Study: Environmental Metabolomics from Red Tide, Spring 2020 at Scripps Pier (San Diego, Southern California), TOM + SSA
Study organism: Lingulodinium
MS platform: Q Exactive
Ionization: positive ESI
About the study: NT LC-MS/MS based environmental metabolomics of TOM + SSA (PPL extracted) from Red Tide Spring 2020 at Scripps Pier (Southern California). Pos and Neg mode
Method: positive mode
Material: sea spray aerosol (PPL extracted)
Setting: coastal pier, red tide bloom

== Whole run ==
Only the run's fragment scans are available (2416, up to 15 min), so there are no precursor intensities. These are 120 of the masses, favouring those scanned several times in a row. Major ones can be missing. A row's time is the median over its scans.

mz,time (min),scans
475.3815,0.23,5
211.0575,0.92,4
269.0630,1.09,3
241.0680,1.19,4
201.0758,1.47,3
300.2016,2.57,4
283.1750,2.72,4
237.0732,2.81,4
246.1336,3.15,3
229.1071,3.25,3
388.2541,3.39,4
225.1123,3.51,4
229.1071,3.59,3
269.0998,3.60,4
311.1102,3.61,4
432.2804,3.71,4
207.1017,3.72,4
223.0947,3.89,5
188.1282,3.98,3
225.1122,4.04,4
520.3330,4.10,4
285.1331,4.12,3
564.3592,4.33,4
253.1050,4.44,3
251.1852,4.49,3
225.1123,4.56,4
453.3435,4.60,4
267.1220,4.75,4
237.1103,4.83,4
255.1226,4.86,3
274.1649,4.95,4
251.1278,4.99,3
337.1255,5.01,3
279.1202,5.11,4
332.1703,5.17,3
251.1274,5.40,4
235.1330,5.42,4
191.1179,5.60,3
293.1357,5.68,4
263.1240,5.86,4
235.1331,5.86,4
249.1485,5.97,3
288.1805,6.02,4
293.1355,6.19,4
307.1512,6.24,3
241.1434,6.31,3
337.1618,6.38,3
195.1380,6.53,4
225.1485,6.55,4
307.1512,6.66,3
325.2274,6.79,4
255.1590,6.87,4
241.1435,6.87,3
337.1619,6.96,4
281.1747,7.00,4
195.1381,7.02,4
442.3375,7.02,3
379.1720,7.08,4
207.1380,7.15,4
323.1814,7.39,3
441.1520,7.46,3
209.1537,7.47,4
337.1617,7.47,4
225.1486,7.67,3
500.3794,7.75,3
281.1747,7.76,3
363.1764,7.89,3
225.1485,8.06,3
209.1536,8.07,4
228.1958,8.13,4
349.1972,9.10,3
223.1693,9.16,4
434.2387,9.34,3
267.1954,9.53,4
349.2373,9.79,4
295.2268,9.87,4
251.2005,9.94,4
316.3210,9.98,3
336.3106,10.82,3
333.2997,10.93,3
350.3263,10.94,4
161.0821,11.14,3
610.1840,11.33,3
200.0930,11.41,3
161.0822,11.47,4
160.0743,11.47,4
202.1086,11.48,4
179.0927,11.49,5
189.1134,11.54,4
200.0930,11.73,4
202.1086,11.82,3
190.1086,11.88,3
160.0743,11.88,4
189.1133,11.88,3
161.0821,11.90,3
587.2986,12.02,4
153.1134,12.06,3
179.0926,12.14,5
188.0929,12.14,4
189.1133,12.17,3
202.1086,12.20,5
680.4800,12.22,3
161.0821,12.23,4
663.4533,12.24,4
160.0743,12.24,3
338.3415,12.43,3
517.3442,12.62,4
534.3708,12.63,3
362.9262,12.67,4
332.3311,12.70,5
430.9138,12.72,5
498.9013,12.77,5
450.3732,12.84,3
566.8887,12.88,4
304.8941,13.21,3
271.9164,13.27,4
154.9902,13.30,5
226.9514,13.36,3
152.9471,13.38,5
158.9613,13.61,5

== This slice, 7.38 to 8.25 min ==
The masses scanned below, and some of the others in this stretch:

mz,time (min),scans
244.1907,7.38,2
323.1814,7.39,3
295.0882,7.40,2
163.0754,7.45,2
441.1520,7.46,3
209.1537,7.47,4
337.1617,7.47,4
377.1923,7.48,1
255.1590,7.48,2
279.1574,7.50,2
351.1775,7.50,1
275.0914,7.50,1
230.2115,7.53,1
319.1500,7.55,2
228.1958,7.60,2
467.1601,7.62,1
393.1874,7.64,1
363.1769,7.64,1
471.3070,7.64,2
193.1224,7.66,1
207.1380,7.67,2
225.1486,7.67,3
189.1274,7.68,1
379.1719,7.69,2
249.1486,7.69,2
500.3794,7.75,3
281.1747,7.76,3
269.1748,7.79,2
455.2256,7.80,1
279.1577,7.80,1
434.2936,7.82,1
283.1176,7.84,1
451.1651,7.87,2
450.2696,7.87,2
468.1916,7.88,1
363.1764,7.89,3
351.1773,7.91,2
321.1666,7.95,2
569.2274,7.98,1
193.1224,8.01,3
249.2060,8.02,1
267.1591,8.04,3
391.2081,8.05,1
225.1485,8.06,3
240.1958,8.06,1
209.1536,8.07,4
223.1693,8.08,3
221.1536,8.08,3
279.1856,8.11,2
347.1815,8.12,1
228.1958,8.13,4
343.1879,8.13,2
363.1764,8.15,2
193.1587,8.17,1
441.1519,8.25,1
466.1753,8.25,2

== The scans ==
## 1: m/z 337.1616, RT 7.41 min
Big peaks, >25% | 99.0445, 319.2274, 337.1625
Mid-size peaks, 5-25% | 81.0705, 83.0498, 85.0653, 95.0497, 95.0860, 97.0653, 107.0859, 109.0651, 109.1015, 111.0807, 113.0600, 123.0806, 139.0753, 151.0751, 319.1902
Best ion formula, uncertain: C16H26NaO6+. This ion alone may not settle the call.
Annotated peaks:
  337.1625 = C16H26NaO6+ precursor
  151.0751 = C9H11O2+
  139.0753 = C8H11O2+
  113.0600 = C6H9O2+
  111.0807 = C7H11O+
  109.1015 = C8H13+
  109.0651 = C7H9O+
  107.0859 = C8H11+
  99.0445 = C5H7O2+
  97.0653 = C6H9O+
  95.0860 = C7H11+
  95.0497 = C6H7O+
  85.0653 = C5H9O+
  83.0498 = C5H7O+
  81.0705 = C6H9+

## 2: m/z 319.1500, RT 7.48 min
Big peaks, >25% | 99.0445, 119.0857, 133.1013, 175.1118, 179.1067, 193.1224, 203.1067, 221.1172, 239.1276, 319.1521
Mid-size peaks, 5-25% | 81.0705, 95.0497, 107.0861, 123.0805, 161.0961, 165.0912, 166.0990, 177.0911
Best ion formula, uncertain: C16H24NaO5+.
Annotated peaks:
  319.1521 = C16H24NaO5+ precursor
  239.1276 = C13H19O4+ (C3H5NaO lost)
  221.1172 = C13H17O3+ (C3H7NaO2 lost)
  203.1067 = C13H15O2+
  193.1224 = C12H17O2+
  179.1067 = C11H15O2+
  177.0911 = C11H13O2+
  175.1118 = C12H15O+
  166.0990 = C10H14O2+•
  165.0912 = C10H13O2+
  161.0961 = C11H13O+
  133.1013 = C10H13+
  119.0857 = C9H11+
  107.0861 = C8H11+
  99.0445 = C5H7O2+
  95.0497 = C6H7O+
  81.0705 = C6H9+

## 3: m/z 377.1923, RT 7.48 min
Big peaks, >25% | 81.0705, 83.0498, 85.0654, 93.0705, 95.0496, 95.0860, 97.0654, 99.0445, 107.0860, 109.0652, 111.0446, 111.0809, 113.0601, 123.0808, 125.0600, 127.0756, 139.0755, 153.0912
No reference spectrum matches. Candidate ion formulas, none certain: C16H29N2O8+ 0.37. Fragments with one fitting formula: 127.0756 C7H11O2+, 125.0600 C7H9O2+, 113.0601 C6H9O2+, 111.0809 C7H11O+, 111.0446 C6H7O2+, 109.0652 C7H9O+, 107.0860 C8H11+, 99.0445 C5H7O2+, 97.0654 C6H9O+, 95.0860 C7H11+, 95.0496 C6H7O+, 93.0705 C7H9+, 85.0654 C5H9O+, 83.0498 C5H7O+, 81.0705 C6H9+.

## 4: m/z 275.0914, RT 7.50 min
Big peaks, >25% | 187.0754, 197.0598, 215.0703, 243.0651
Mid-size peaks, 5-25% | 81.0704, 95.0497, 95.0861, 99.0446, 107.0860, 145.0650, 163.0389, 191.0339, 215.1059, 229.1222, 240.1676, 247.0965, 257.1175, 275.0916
The ion is C15H15O5+.
Annotated peaks:
  275.0916 = C15H15O5+ precursor
  247.0965 = C14H15O4+ (CO lost)
  243.0651 = C14H11O4+ (CH4O lost)
  215.0703 = C13H11O3+ (C2H4O2 lost)
  197.0598 = C13H9O2+ (C2H6O3 lost)
  191.0339 = C10H7O4+ (C5H8O lost)
  187.0754 = C12H11O2+ (C3H4O3 lost)
  163.0389 = C9H7O3+
  145.0650 = C10H9O+
  107.0860 = C8H11+
  99.0446 = C5H7O2+
  95.0861 = C7H11+
  95.0497 = C6H7O+
  81.0704 = C6H9+

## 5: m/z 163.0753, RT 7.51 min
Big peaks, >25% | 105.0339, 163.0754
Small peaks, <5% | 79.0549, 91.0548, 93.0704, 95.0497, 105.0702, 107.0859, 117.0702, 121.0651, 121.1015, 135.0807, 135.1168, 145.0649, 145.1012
The ion is C10H11O2+.
Annotated peaks:
  163.0754 = C10H11O2+ precursor
  105.0339 = C7H5O+ (C3H6O lost)
  95.0497 = C6H7O+ (C4H4O lost)

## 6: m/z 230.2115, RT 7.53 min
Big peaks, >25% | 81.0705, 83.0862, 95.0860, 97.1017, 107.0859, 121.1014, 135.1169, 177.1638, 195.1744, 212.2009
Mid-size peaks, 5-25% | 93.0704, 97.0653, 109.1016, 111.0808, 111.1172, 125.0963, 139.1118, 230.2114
C13H28NO2+; most likely C13H27NO2 as [M+H]+. No structure assigned. Likely class: Fatty Acyls.
Candidates for C13H27NO2 [M+H]+, with the chance of each:
  NC(=O)CCCCCCCCCCCCO (in silico): 0.07
  13-amino-tridecanoic acid, NCCCCCCCCCCCCC(=O)O: 0.05
  12-aminotridecanoic acid, CC(N)CCCCCCCCCCC(=O)O: 0.05
  none of these: 0.83
Annotated peaks:
  230.2114 = C13H28NO2+ precursor
  212.2009 = C13H26NO+ (H2O lost)
  195.1744 = C13H23O+ (H2O + NH3 lost)
  177.1638 = C13H21+ (2 H2O + NH3 lost)
  135.1169 = C10H15+
  125.0963 = C8H13O+
  111.1172 = C8H15+
  111.0808 = C7H11O+
  109.1016 = C8H13+
  107.0859 = C8H11+
  97.1017 = C7H13+
  97.0653 = C6H9O+
  95.0860 = C7H11+
  93.0704 = C7H9+
  83.0862 = C6H11+
  81.0705 = C6H9+

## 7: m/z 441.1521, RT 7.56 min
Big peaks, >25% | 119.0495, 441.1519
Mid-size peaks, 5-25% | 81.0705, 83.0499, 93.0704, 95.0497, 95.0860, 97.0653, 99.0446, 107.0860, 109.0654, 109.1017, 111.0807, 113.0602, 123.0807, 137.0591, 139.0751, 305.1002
C22H26NaO8+; most likely C22H26O8 as [M+Na]+. No structure assigned. Likely class: Benzene and substituted derivatives.
Annotated peaks:
  441.1519 = C22H26NaO8+ precursor
  305.1002 = C14H18NaO6+
  139.0751 = C8H11O2+
  137.0591 = C8H9O2+
  119.0495 = C8H7O+
  113.0602 = C6H9O2+
  111.0807 = C7H11O+
  109.1017 = C8H13+
  109.0654 = C7H9O+
  107.0860 = C8H11+
  99.0446 = C5H7O2+
  97.0653 = C6H9O+
  95.0860 = C7H11+
  95.0497 = C6H7O+
  93.0704 = C7H9+
  83.0499 = C5H7O+
  81.0705 = C6H9+

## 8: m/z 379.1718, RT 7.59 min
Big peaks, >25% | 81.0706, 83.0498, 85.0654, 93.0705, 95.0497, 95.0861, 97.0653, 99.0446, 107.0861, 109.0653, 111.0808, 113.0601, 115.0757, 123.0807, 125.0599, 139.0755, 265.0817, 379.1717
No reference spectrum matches. Formula: undetermined. Fragments with one fitting formula: 125.0599 C7H9O2+, 115.0757 C6H11O2+, 113.0601 C6H9O2+, 111.0808 C7H11O+, 109.0653 C7H9O+, 107.0861 C8H11+, 99.0446 C5H7O2+, 97.0653 C6H9O+, 95.0861 C7H11+, 95.0497 C6H7O+, 93.0705 C7H9+, 85.0654 C5H9O+, 83.0498 C5H7O+, 81.0706 C6H9+.

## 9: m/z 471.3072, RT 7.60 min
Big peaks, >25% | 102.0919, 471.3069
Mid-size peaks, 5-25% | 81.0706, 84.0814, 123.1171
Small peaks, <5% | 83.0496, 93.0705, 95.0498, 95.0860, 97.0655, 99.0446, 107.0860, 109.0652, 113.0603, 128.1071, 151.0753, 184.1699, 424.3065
Best ion formula, uncertain: C24H43N2O7+.
Annotated peaks:
  471.3069 = C24H43N2O7+ precursor
  128.1071 = C7H14NO+
  123.1171 = C9H15+
  102.0919 = C5H12NO+
  84.0814 = C5H10N+
  81.0706 = C6H9+

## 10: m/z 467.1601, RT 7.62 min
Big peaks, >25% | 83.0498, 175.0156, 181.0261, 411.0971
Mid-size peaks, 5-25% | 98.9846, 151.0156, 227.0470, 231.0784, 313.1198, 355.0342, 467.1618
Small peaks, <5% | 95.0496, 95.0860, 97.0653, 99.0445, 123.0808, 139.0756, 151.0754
Best ion formula, uncertain: C19H33O9P2+.
Annotated peaks:
  467.1618 = C19H33O9P2+ precursor
  411.0971 = C15H25O9P2+ (C4H8 lost)
  355.0342 = C11H17O9P2+
  313.1198 = C15H22O5P+
  231.0784 = C10H16O4P+
  227.0470 = C10H12O4P+
  181.0261 = C5H10O5P+
  175.0156 = C6H8O4P+
  151.0754 = C9H11O2+
  151.0156 = C4H8O4P+
  99.0445 = C5H7O2+
  98.9846 = H4O4P+
  97.0653 = C6H9O+
  95.0860 = C7H11+
  95.0496 = C6H7O+
  83.0498 = C5H7O+

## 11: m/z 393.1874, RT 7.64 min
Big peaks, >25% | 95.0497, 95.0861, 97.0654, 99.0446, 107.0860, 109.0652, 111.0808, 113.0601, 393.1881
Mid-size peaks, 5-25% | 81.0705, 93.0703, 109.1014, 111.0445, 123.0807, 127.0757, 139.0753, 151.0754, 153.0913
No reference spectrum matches. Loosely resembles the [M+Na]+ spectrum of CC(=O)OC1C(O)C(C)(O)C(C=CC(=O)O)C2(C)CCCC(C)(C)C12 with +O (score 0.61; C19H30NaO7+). Candidate ion formulas, none certain: C16H29N2O9+ 0.18. Fragments with one fitting formula: 127.0757 C7H11O2+, 113.0601 C6H9O2+, 111.0808 C7H11O+, 111.0445 C6H7O2+, 109.1014 C8H13+, 109.0652 C7H9O+, 107.0860 C8H11+, 99.0446 C5H7O2+, 97.0654 C6H9O+, 95.0861 C7H11+, 95.0497 C6H7O+, 93.0703 C7H9+, 81.0705 C6H9+.

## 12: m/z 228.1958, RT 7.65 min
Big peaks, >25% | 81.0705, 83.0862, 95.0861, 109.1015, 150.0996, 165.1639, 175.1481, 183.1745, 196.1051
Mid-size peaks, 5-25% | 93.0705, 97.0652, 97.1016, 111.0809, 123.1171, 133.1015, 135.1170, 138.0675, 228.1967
C13H26NO2+; most likely C13H22O2 as [M+NH4]+. No structure assigned.
Annotated peaks:
  228.1967 = C13H26NO2+ precursor
  183.1745 = C12H23O+ (CH3NO lost)
  175.1481 = C13H19+ (2 H2O + NH3 lost)
  165.1639 = C12H21+ (CH5NO2 lost)
  135.1170 = C10H15+
  133.1015 = C10H13+
  123.1171 = C9H15+
  111.0809 = C7H11O+
  109.1015 = C8H13+
  97.1016 = C7H13+
  97.0652 = C6H9O+
  95.0861 = C7H11+
  93.0705 = C7H9+
  83.0862 = C6H11+
  81.0705 = C6H9+

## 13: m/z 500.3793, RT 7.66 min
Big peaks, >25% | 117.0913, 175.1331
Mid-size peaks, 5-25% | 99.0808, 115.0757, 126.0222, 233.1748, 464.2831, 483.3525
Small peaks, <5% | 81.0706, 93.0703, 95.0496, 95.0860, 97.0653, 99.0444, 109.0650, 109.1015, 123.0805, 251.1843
[M+NH4]+ of C24H50O9; probably PPG (8), CC(O)COC(C)COC(C)COC(C)COC(C)COC(C)COC(C)COC(C)CO or a near isomer.
Candidates for C24H50O9 [M+NH4]+, with the chance of each:
  PPG (8), CC(O)COC(C)COC(C)COC(C)COC(C)COC(C)COC(C)COC(C)CO: 0.21
  none of these: 0.79
Annotated peaks:
  483.3525 = C24H51O9+ (NH3 lost)
  233.1748 = C12H25O4+
  175.1331 = C9H19O3+
  117.0913 = C6H13O2+
  115.0757 = C6H11O2+
  109.0650 = C7H9O+
  99.0808 = C6H11O+
  99.0444 = C5H7O2+
  97.0653 = C6H9O+
  95.0860 = C7H11+
  81.0706 = C6H9+

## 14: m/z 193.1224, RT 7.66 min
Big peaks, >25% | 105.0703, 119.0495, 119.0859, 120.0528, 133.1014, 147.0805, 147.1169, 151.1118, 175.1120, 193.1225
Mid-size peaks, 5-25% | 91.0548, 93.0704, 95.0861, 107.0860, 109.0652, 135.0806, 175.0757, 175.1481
The ion is C12H17O2+.
Annotated peaks:
  193.1225 = C12H17O2+ precursor
  175.1120 = C12H15O+ (H2O lost)
  151.1118 = C10H15O+ (C2H2O lost)
  147.1169 = C11H15+ (CH2O2 lost)
  147.0805 = C10H11O+ (C2H6O lost)
  133.1014 = C10H13+ (C2H4O2 lost)
  119.0859 = C9H11+ (C3H6O2 lost)
  119.0495 = C8H7O+ (C4H10O lost)
  109.0652 = C7H9O+ (C5H8O lost)
  107.0860 = C8H11+ (C4H6O2 lost)
  105.0703 = C8H9+ (C4H8O2 lost)
  95.0861 = C7H11+ (C5H6O2 lost)
  93.0704 = C7H9+
  91.0548 = C7H7+

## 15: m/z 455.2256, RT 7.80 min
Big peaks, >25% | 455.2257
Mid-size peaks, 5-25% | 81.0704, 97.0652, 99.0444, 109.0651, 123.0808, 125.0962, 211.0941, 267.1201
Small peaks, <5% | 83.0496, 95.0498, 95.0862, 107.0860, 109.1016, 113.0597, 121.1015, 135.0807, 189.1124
Best ion formula, uncertain: C21H36NaO9+.
Annotated peaks:
  455.2257 = C21H36NaO9+ precursor
  267.1201 = C12H20NaO5+
  211.0941 = C9H16NaO4+
  189.1124 = C9H17O4+
  125.0962 = C8H13O+
  113.0597 = C6H9O2+
  109.1016 = C8H13+
  109.0651 = C7H9O+
  107.0860 = C8H11+
  99.0444 = C5H7O2+
  97.0652 = C6H9O+
  95.0862 = C7H11+
  95.0498 = C6H7O+
  83.0496 = C5H7O+
  81.0704 = C6H9+

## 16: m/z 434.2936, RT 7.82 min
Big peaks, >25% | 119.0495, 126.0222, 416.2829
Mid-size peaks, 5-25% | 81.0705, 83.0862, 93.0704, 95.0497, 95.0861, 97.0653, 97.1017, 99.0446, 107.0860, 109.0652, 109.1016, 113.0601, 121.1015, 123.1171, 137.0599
Tentatively the lipid FA 20:1;O amide of taurine (C22H43NO5S, [M+H]+).
Annotated peaks:
  416.2829 = C22H42NO4S+ (H2O lost)
  137.0599 = C8H9O2+
  126.0222 = C2H8NO3S+
  123.1171 = C9H15+
  119.0495 = C8H7O+
  113.0601 = C6H9O2+
  109.1016 = C8H13+
  109.0652 = C7H9O+
  107.0860 = C8H11+
  99.0446 = C5H7O2+
  97.1017 = C7H13+
  97.0653 = C6H9O+
  95.0861 = C7H11+
  95.0497 = C6H7O+
  93.0704 = C7H9+
  83.0862 = C6H11+
  81.0705 = C6H9+

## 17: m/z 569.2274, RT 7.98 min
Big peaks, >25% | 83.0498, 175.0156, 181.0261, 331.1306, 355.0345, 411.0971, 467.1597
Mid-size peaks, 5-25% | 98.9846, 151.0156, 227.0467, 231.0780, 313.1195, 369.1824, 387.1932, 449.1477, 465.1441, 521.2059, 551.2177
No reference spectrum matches. Formula: undetermined. Neutral losses: H2O to 551.2177. Fragments with one fitting formula: 83.0498 C5H7O+.

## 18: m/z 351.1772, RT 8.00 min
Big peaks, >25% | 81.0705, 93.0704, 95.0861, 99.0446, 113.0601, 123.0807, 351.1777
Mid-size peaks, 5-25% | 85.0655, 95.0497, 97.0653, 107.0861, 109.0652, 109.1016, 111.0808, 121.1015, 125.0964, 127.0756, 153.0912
The ion is C17H28NaO6+. This ion alone may not settle the call.
Annotated peaks:
  351.1777 = C17H28NaO6+ precursor
  153.0912 = C9H13O2+
  127.0756 = C7H11O2+
  125.0964 = C8H13O+
  113.0601 = C6H9O2+
  111.0808 = C7H11O+
  109.1016 = C8H13+
  109.0652 = C7H9O+
  107.0861 = C8H11+
  99.0446 = C5H7O2+
  97.0653 = C6H9O+
  95.0861 = C7H11+
  95.0497 = C6H7O+
  93.0704 = C7H9+
  85.0655 = C5H9O+
  81.0705 = C6H9+

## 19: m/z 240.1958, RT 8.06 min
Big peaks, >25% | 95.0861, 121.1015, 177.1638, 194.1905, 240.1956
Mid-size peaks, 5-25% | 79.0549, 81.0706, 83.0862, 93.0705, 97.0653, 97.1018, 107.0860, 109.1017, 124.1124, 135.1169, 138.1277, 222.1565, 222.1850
The ion is C14H26NO2+.
Annotated peaks:
  240.1956 = C14H26NO2+ precursor
  222.1850 = C14H24NO+ (H2O lost)
  194.1905 = C13H24N+ (CH2O2 lost)
  177.1638 = C13H21+ (CH5NO2 lost)
  138.1277 = C9H16N+
  135.1169 = C10H15+
  124.1124 = C8H14N+
  109.1017 = C8H13+
  107.0860 = C8H11+
  97.1018 = C7H13+
  97.0653 = C6H9O+
  95.0861 = C7H11+
  93.0705 = C7H9+
  83.0862 = C6H11+
  81.0706 = C6H9+
  79.0549 = C6H7+

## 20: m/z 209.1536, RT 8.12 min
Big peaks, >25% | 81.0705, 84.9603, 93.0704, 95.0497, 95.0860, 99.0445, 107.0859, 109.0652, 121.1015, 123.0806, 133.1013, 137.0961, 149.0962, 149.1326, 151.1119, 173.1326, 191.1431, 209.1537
The ion is C13H21O2+.
Annotated peaks:
  209.1537 = C13H21O2+ precursor
  191.1431 = C13H19O+ (H2O lost)
  173.1326 = C13H17+ (2 H2O lost)
  151.1119 = C10H15O+ (C3H6O lost)
  149.1326 = C11H17+ (C2H4O2 lost)
  149.0962 = C10H13O+ (C3H8O lost)
  137.0961 = C9H13O+ (C4H8O lost)
  133.1013 = C10H13+ (C3H8O2 lost)
  109.0652 = C7H9O+
  107.0859 = C8H11+
  99.0445 = C5H7O2+
  95.0860 = C7H11+
  95.0497 = C6H7O+
  93.0704 = C7H9+
  81.0705 = C6H9+

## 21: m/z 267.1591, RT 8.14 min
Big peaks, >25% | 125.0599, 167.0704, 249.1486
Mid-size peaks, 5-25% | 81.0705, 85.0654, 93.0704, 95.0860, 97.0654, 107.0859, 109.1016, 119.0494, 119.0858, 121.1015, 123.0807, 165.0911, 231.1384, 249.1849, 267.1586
The ion is C15H23O4+.
Annotated peaks:
  267.1586 = C15H23O4+ precursor
  249.1486 = C15H21O3+ (H2O lost)
  231.1384 = C15H19O2+ (2 H2O lost)
  167.0704 = C9H11O3+
  165.0911 = C10H13O2+
  125.0599 = C7H9O2+
  119.0858 = C9H11+
  119.0494 = C8H7O+
  109.1016 = C8H13+
  107.0859 = C8H11+
  97.0654 = C6H9O+
  95.0860 = C7H11+
  93.0704 = C7H9+
  85.0654 = C5H9O+
  81.0705 = C6H9+

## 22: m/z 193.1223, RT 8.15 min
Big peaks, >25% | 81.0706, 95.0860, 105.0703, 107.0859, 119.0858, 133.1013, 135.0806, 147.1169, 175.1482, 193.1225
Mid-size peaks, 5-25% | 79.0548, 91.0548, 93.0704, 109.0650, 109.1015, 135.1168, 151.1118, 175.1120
The ion is C12H17O2+.
Annotated peaks:
  193.1225 = C12H17O2+ precursor
  175.1120 = C12H15O+ (H2O lost)
  151.1118 = C10H15O+ (C2H2O lost)
  147.1169 = C11H15+ (CH2O2 lost)
  135.1168 = C10H15+ (C2H2O2 lost)
  133.1013 = C10H13+ (C2H4O2 lost)
  119.0858 = C9H11+ (C3H6O2 lost)
  109.1015 = C8H13+ (C4H4O2 lost)
  109.0650 = C7H9O+ (C5H8O lost)
  107.0859 = C8H11+ (C4H6O2 lost)
  105.0703 = C8H9+ (C4H8O2 lost)
  95.0860 = C7H11+ (C5H6O2 lost)
  93.0704 = C7H9+
  91.0548 = C7H7+
  81.0706 = C6H9+
  79.0548 = C6H7+

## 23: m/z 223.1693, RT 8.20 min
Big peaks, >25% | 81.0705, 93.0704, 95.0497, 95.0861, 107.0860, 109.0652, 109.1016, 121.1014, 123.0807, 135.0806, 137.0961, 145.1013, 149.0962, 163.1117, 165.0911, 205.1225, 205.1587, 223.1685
The ion is C14H23O2+.
Annotated peaks:
  223.1685 = C14H23O2+ precursor
  205.1587 = C14H21O+ (H2O lost)
  165.0911 = C10H13O2+ (C4H10 lost)
  163.1117 = C11H15O+ (C3H8O lost)
  149.0962 = C10H13O+ (C4H10O lost)
  145.1013 = C11H13+
  137.0961 = C9H13O+ (C5H10O lost)
  109.1016 = C8H13+
  109.0652 = C7H9O+
  107.0860 = C8H11+
  95.0861 = C7H11+
  95.0497 = C6H7O+
  93.0704 = C7H9+
  81.0705 = C6H9+

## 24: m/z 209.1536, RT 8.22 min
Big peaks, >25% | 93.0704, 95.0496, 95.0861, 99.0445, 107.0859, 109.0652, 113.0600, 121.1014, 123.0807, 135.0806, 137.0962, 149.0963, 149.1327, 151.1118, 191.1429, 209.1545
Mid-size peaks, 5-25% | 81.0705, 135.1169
The ion is C13H21O2+.
Annotated peaks:
  209.1545 = C13H21O2+ precursor
  191.1429 = C13H19O+ (H2O lost)
  151.1118 = C10H15O+ (C3H6O lost)
  149.1327 = C11H17+ (C2H4O2 lost)
  149.0963 = C10H13O+ (C3H8O lost)
  137.0962 = C9H13O+ (C4H8O lost)
  135.1169 = C10H15+ (C3H6O2 lost)
  113.0600 = C6H9O2+ (C7H12 lost)
  109.0652 = C7H9O+
  107.0859 = C8H11+
  99.0445 = C5H7O2+
  95.0861 = C7H11+
  95.0496 = C6H7O+
  93.0704 = C7H9+
  81.0705 = C6H9+

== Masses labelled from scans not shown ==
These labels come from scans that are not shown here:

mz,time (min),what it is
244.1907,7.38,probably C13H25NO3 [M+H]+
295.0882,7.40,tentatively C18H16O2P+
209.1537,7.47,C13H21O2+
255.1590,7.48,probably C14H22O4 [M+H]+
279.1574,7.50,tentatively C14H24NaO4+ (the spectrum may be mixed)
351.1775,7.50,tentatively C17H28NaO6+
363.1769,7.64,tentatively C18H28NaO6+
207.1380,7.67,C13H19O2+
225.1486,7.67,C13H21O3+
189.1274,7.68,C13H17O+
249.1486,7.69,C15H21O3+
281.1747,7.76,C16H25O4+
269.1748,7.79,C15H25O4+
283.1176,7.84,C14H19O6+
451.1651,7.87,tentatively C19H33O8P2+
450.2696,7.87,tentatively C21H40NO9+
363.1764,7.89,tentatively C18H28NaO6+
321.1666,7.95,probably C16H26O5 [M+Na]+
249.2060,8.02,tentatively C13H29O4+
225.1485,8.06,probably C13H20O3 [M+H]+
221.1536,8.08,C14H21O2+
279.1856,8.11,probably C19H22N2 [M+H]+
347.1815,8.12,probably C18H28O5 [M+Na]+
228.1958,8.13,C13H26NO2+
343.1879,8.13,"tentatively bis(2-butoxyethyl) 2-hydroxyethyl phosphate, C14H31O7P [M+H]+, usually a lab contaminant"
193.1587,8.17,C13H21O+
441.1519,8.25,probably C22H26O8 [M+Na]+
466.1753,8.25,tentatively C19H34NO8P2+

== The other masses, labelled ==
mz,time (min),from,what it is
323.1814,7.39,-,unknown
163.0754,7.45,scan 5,C10H11O2+
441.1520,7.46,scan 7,probably C22H26O8 [M+Na]+
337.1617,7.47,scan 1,tentatively C16H26NaO6+
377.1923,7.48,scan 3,unknown
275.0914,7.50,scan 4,C15H15O5+
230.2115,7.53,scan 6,probably C13H27NO2 [M+H]+
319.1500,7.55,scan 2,tentatively C16H24NaO5+
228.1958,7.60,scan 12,probably C13H22O2 [M+NH4]+
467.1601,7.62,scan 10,tentatively C19H33O9P2+
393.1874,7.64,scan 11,unknown
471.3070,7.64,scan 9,tentatively C24H43N2O7+
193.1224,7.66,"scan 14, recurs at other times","C12H17O2+ (perhaps background, or a peak's tail)"
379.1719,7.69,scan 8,unknown
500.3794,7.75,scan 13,"likely PPG (8) or an isomer, C24H50O9 [M+NH4]+, usually a lab contaminant"
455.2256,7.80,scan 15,tentatively C21H36NaO9+
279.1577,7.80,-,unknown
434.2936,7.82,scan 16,"tentatively FA 20:1;O amide of taurine, C22H43NO5S [M+H]+"
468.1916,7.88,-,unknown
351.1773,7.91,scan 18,probably C17H28NaO6+
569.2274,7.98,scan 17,unknown
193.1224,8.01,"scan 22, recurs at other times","C12H17O2+ (perhaps background, or a peak's tail)"
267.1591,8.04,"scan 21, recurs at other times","C15H23O4+ (perhaps background, or a peak's tail)"
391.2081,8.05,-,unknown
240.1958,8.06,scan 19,C14H26NO2+
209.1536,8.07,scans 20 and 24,C13H21O2+
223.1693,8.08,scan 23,C14H23O2+
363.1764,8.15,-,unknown